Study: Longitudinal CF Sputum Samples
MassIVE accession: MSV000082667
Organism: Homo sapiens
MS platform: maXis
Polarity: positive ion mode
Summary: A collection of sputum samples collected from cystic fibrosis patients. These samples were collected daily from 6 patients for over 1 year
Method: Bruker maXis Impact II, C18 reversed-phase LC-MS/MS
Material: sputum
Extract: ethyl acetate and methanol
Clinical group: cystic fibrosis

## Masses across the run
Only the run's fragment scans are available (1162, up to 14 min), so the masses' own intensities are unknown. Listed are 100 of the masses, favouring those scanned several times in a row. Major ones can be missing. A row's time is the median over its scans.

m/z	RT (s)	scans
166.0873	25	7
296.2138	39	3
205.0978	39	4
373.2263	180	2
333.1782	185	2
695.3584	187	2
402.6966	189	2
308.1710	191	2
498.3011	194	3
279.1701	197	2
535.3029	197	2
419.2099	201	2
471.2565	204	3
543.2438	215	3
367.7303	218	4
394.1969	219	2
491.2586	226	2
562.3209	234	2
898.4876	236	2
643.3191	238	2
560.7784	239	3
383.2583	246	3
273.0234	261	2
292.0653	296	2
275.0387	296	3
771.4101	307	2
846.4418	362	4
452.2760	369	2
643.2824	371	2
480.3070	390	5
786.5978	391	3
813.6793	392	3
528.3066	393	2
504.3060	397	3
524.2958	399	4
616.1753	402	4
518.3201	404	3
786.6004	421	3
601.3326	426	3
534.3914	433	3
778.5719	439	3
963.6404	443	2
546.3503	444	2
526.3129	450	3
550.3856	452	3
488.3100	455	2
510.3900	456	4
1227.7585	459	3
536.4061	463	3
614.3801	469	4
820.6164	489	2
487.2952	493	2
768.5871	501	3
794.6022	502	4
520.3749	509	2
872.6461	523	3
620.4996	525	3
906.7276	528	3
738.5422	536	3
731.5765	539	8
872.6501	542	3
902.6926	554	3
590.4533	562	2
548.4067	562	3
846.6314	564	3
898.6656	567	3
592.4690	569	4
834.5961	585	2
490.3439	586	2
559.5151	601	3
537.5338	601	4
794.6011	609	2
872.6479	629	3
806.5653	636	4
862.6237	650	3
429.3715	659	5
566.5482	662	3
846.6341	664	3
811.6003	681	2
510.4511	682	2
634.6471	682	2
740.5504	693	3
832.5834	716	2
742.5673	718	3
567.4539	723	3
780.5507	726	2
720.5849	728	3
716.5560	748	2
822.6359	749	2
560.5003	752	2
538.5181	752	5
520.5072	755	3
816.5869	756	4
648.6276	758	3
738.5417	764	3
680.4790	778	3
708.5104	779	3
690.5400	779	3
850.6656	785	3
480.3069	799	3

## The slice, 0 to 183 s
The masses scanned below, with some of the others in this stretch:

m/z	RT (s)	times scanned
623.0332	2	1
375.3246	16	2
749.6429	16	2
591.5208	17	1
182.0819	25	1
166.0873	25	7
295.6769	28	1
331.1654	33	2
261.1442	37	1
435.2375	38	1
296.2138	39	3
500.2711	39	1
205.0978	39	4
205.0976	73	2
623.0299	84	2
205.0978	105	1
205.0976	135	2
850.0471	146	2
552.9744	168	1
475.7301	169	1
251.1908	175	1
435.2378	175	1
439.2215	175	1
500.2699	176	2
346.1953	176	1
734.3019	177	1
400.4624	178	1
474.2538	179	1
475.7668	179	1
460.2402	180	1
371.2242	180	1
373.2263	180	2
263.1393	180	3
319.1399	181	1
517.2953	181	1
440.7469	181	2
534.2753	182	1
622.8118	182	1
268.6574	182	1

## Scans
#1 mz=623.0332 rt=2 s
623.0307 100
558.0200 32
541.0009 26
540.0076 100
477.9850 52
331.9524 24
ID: Candidate ion formulas, none certain: C21H19O22+ 0.13. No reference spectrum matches.

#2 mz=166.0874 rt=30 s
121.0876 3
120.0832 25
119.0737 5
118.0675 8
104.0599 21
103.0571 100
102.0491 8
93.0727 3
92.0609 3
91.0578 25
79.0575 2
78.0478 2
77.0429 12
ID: Tentative composition C9H12NO2+. Some main peaks are unassigned, so the spectrum may be mixed.

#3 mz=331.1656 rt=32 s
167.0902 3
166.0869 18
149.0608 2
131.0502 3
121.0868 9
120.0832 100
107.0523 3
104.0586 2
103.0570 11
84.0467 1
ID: Tentative composition C16H24N2NaO4+. This scan alone may not settle the call. Some main peaks are unassigned, so the spectrum may be mixed.

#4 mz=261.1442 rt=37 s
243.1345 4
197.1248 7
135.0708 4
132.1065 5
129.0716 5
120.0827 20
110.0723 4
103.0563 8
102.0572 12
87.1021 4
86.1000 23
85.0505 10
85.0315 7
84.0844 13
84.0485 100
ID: Composition C11H21N2O5+; not identified further. This scan alone may not settle the call. Some main peaks are unassigned, so the spectrum may be mixed.

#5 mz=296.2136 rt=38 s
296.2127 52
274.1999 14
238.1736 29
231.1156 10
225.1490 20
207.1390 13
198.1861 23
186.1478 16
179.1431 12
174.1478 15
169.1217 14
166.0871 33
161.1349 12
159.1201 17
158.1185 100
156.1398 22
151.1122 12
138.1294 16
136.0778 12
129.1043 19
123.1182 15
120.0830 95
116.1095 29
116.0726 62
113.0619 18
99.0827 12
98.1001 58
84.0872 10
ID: Small ions: 138.1294 C9H16N+, 123.1182 C9H15+. No confident formula. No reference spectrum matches.

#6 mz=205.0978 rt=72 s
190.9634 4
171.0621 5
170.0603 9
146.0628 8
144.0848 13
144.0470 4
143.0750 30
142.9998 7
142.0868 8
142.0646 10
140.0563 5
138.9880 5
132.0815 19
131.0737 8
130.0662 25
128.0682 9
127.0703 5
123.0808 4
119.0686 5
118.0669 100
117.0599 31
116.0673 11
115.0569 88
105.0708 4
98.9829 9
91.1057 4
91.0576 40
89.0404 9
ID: Likely formula C11H12N2O2 ([M+H]+, ion C11H13N2O2+). Some main peaks are unassigned, so the spectrum may be mixed.

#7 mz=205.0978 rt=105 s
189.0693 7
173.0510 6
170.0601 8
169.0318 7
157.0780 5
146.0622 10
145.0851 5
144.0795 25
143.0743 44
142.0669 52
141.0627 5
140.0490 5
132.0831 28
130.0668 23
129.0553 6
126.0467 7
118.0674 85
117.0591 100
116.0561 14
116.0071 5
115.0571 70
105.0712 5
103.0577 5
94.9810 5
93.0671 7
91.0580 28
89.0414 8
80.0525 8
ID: Composition C11H13N2O2+; not identified further. This scan alone may not settle the call.

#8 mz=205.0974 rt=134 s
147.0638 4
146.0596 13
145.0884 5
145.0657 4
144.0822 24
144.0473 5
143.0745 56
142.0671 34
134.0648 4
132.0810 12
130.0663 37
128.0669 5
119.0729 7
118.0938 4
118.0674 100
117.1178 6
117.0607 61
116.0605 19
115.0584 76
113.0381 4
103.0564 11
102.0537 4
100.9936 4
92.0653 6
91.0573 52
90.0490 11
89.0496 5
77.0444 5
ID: Composition C11H13N2O2+; not identified further. This scan alone may not settle the call. Some main peaks are unassigned, so the spectrum may be mixed.

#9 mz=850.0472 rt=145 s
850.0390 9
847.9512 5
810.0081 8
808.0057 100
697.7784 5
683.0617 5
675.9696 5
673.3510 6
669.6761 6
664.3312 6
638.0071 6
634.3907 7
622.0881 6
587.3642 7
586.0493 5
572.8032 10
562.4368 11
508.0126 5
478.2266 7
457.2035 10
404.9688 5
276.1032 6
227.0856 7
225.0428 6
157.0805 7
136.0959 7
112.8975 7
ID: Neutral losses: C3H6 to 808.0057. Small ions: 136.0959 C5H14NO3+. No confident formula. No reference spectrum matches.

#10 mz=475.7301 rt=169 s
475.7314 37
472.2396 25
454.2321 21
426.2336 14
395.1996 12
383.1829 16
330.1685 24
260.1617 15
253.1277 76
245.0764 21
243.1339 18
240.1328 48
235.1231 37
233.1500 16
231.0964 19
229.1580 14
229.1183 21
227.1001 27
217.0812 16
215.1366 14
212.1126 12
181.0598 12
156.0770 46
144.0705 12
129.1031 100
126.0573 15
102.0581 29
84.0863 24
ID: No confident formula. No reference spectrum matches.

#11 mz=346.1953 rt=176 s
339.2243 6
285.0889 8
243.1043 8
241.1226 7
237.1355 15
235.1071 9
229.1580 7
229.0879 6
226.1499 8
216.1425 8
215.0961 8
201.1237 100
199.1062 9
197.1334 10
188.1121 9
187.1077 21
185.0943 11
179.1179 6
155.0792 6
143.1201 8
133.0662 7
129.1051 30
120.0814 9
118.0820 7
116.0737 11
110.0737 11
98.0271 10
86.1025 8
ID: Likely formula C15H27N3O6 ([M+H]+, ion C15H28N3O6+). This scan alone may not settle the call. Estimated probability 0.93.
Candidates for C15H27N3O6 [M+H]+, with the chance of each:
  Asp-Ile-Val, CCC(C)C(NC(=O)C(N)CC(=O)O)C(=O)NC(C(=O)O)C(C)C 0.13
  Asp-Leu-Val, CC(C)CC(NC(=O)C(N)CC(=O)O)C(=O)NC(C(=O)O)C(C)C 0.11
  something else 0.76
Peak assignments:
  120.0814: C8H10N+
  133.0662: C9H9O+
  143.1201: C7H15N2O+
  179.1179: C10H15N2O+ (C5H13NO5 lost)
  185.0943: C8H13N2O3+ (C7H15NO3 lost)
  187.1077: C8H15N2O3+ (C7H13NO3 lost)
  201.1237: C9H17N2O3+ (C6H11NO3 lost)
  235.1071: C12H15N2O3+
  237.1355: C10H21O6+ (C5H7N3 lost)

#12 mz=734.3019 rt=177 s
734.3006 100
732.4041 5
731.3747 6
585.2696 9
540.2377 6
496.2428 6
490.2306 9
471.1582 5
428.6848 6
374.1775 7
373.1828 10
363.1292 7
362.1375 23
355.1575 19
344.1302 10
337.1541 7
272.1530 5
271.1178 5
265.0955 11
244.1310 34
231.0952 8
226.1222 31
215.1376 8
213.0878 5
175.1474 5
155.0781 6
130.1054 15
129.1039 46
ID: Likely formula C29H47N7O13S ([M+H]+, ion C29H48N7O13S+). This scan alone may not settle the call. Estimated probability 0.85.
Peak assignments:
  129.1039: C6H13N2O+
  175.1474: C13H19+
  734.3006: C29H48N7O13S+ (precursor)

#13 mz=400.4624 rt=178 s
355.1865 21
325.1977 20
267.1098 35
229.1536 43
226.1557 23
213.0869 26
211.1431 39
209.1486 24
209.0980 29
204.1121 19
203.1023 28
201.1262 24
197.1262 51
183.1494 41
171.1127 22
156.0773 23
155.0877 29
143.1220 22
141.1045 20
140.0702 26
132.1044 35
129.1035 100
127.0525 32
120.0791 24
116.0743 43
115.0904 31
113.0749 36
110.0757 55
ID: Small ions: 141.1045 C7H13N2O+. No confident formula. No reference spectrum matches.

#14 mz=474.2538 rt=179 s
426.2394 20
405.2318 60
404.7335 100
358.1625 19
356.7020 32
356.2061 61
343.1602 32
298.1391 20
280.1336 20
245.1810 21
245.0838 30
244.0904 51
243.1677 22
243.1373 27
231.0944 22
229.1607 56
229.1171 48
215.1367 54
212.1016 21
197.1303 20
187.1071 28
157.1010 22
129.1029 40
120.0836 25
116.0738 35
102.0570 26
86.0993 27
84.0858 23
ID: Tentative composition C20H36N5O8+. This scan alone may not settle the call. Estimated probability 0.79.
Peak assignments:
  102.0570: C4H8NO2+
  129.1029: C6H13N2O+
  157.1010: C12H13+
  197.1303: C10H17N2O2+
  229.1607: C16H21O+
  280.1336: C18H18NO2+
  343.1602: C14H23N4O6+ (C6H13NO2 lost)
  358.1625: C15H24N3O7+ (C5H12N2O lost)
  426.2394: C19H32N5O6+ (CH4O2 lost)

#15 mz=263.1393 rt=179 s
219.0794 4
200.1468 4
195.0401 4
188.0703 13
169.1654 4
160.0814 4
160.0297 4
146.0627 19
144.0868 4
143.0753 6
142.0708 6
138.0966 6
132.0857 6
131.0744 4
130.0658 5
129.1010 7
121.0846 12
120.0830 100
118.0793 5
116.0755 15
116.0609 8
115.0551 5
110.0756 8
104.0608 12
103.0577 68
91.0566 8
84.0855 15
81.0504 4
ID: Likely formula C14H18N2O3 ([M+H]+, ion C14H19N2O3+). Some main peaks are unassigned, so the spectrum may be mixed.

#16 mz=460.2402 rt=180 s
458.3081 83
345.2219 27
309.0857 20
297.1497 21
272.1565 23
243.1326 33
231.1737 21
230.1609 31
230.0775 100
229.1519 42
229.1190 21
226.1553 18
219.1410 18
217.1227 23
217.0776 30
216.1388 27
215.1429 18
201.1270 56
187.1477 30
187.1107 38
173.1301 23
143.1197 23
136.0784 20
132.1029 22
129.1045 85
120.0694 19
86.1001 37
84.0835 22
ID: Small ions: 143.1197 C7H15N2O+. No confident formula. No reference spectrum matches.

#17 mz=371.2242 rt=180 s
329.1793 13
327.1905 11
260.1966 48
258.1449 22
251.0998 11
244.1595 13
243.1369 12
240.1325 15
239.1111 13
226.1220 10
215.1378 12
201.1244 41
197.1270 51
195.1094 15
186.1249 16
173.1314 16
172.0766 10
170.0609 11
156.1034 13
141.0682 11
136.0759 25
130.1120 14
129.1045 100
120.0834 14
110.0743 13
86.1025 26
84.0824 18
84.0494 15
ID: Tentative composition C17H31N4O5+. This scan alone may not settle the call. Estimated probability 0.88.
Candidates, with the chance of each:
  Glu-Lys-Leu, CC(C)CC(NC(=O)C(CCCCN)NC(=O)C(N)CCC(=O)O)C(=O)O as [M+H-H2O]+ 0.04
  CC(C)CC(NC(=O)C(CCCCN)NC(=O)C1CCC(=O)N1)C(=O)O as [M+H]+ (in silico) 0.03
  Glu-Lys-Ile, CCC(C)C(NC(=O)C(CCCCN)NC(=O)C(N)CCC(=O)O)C(=O)O as [M+H-H2O]+ 0.03
  something else 0.90
Peak assignments:
  84.0824: C5H10N+
  136.0759: C8H10NO+
  156.1034: C8H14NO2+
  170.0609: C11H8NO+
  172.0766: C11H10NO+
  186.1249: C8H16N3O2+ (C9H15NO3 lost)
  195.1094: C5H15N4O4+ (C12H16O lost)
  197.1270: C5H17N4O4+ (C12H14O lost)
  201.1244: C9H17N2O3+ (C8H14N2O2 lost)
  215.1378: C10H19N2O3+ (C7H12N2O2 lost)
  226.1220: C15H16NO+
  258.1449: C11H20N3O4+ (C6H11NO lost)
  260.1966: C12H26N3O3+ (C5H5NO2 lost)
  327.1905: C16H27N2O5+ (CH4N2 lost)

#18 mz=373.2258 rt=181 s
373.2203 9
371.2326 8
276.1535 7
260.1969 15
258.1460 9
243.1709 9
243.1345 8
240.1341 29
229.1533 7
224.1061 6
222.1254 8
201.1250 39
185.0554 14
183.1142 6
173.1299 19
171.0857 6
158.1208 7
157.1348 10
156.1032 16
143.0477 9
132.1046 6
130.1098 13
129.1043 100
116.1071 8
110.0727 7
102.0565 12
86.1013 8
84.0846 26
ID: Small ions: 129.1043 C6H13N2O+, 102.0565 C4H8NO2+. No confident formula. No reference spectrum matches.

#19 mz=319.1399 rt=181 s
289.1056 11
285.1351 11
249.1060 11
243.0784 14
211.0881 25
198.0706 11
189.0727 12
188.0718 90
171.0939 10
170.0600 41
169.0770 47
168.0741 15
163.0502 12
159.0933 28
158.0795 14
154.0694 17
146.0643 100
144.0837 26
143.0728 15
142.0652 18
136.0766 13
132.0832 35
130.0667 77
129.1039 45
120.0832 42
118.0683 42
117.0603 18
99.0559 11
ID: Tentative composition C15H19N4O4+. Estimated probability 0.58.
Candidates for C15H18N4O4 [M+H]+, with the chance of each:
  NCC(=O)NC(Cc1c[nH]c2ccccc12)C(=O)NCC(=O)O 0.07
  NCC(=O)NCC(=O)NC(Cc1c[nH]c2ccccc12)C(=O)O 0.07
  Asn-Trp, NC(=O)CC(N)C(=O)NC(Cc1c[nH]c2ccccc12)C(=O)O 0.07
  CC(NC(N)=O)C(=O)NC(Cc1c[nH]c2ccccc12)C(=O)O (in silico) 0.05
  something else 0.74
Peak assignments:
  99.0559: C4H7N2O+
  129.1039: C6H13N2O+ (C9H6N2O3 lost)
  130.0667: C9H8N+ (C6H11N3O4 lost)
  136.0766: C8H10NO+ (C7H9N3O3 lost)
  142.0652: C10H8N+ (C5H11N3O4 lost)
  159.0933: C10H11N2+ (C5H8N2O4 lost)
  163.0502: C8H7N2O2+ (C7H12N2O2 lost)
  169.0770: C11H9N2+ (C4H10N2O4 lost)
  170.0600: C11H8NO+ (C4H11N3O3 lost)
  171.0939: C11H11N2+ (C4H8N2O4 lost)
  188.0718: C11H10NO2+ (C4H9N3O2 lost)
  211.0881: C13H11N2O+ (C2H8N2O3 lost)
  243.0784: C13H11N2O3+ (C2H8N2O lost)

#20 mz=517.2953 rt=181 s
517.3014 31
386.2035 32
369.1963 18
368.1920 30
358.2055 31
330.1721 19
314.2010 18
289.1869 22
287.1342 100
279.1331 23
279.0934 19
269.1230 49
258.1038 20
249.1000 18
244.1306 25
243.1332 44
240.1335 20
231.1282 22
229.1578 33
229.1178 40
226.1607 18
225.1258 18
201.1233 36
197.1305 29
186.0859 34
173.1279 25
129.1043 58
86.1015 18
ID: Likely formula C22H40N6O8 ([M+H]+, ion C22H41N6O8+). This scan alone may not settle the call. Estimated probability 0.82.
Peak assignments:
  129.1043: C6H13N2O+
  197.1305: C10H17N2O2+
  201.1233: C9H17N2O3+
  225.1258: C11H17N2O3+
  226.1607: C16H20N+
  244.1306: C10H18N3O4+
  289.1869: C12H25N4O4+
  330.1721: C19H24NO4+
  386.2035: C16H28N5O6+ (C6H13NO2 lost)
  517.3014: C22H41N6O8+ (precursor)

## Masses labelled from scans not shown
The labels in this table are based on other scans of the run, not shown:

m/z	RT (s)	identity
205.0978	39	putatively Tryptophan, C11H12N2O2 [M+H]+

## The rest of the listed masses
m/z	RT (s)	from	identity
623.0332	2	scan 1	unlabelled
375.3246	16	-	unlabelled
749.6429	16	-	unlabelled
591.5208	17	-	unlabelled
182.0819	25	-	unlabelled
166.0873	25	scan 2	tentatively C9H12NO2+ (the spectrum may be mixed)
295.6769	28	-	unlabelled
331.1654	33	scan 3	tentatively C16H24N2NaO4+ (the spectrum may be mixed)
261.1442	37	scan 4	probably C11H21N2O5+ (the spectrum may be mixed)
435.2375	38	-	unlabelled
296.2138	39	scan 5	unlabelled
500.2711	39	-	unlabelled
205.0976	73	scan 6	probably C11H12N2O2 [M+H]+ (the spectrum may be mixed)
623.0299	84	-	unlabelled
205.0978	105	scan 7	probably C11H13N2O2+
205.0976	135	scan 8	probably C11H13N2O2+ (the spectrum may be mixed)
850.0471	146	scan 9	unlabelled
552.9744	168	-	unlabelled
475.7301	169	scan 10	unlabelled
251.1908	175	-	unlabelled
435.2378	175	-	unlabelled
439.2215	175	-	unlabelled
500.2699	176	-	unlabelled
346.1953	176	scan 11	probably C15H27N3O6 [M+H]+
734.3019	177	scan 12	probably C29H47N7O13S [M+H]+
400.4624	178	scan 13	unlabelled
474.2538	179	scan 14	tentatively C20H36N5O8+
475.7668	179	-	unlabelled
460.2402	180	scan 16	unlabelled
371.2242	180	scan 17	tentatively C17H31N4O5+
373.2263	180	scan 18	unlabelled
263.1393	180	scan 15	probably C14H18N2O3 [M+H]+ (the spectrum may be mixed)
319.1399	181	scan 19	tentatively C15H19N4O4+
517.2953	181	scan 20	probably C22H40N6O8 [M+H]+
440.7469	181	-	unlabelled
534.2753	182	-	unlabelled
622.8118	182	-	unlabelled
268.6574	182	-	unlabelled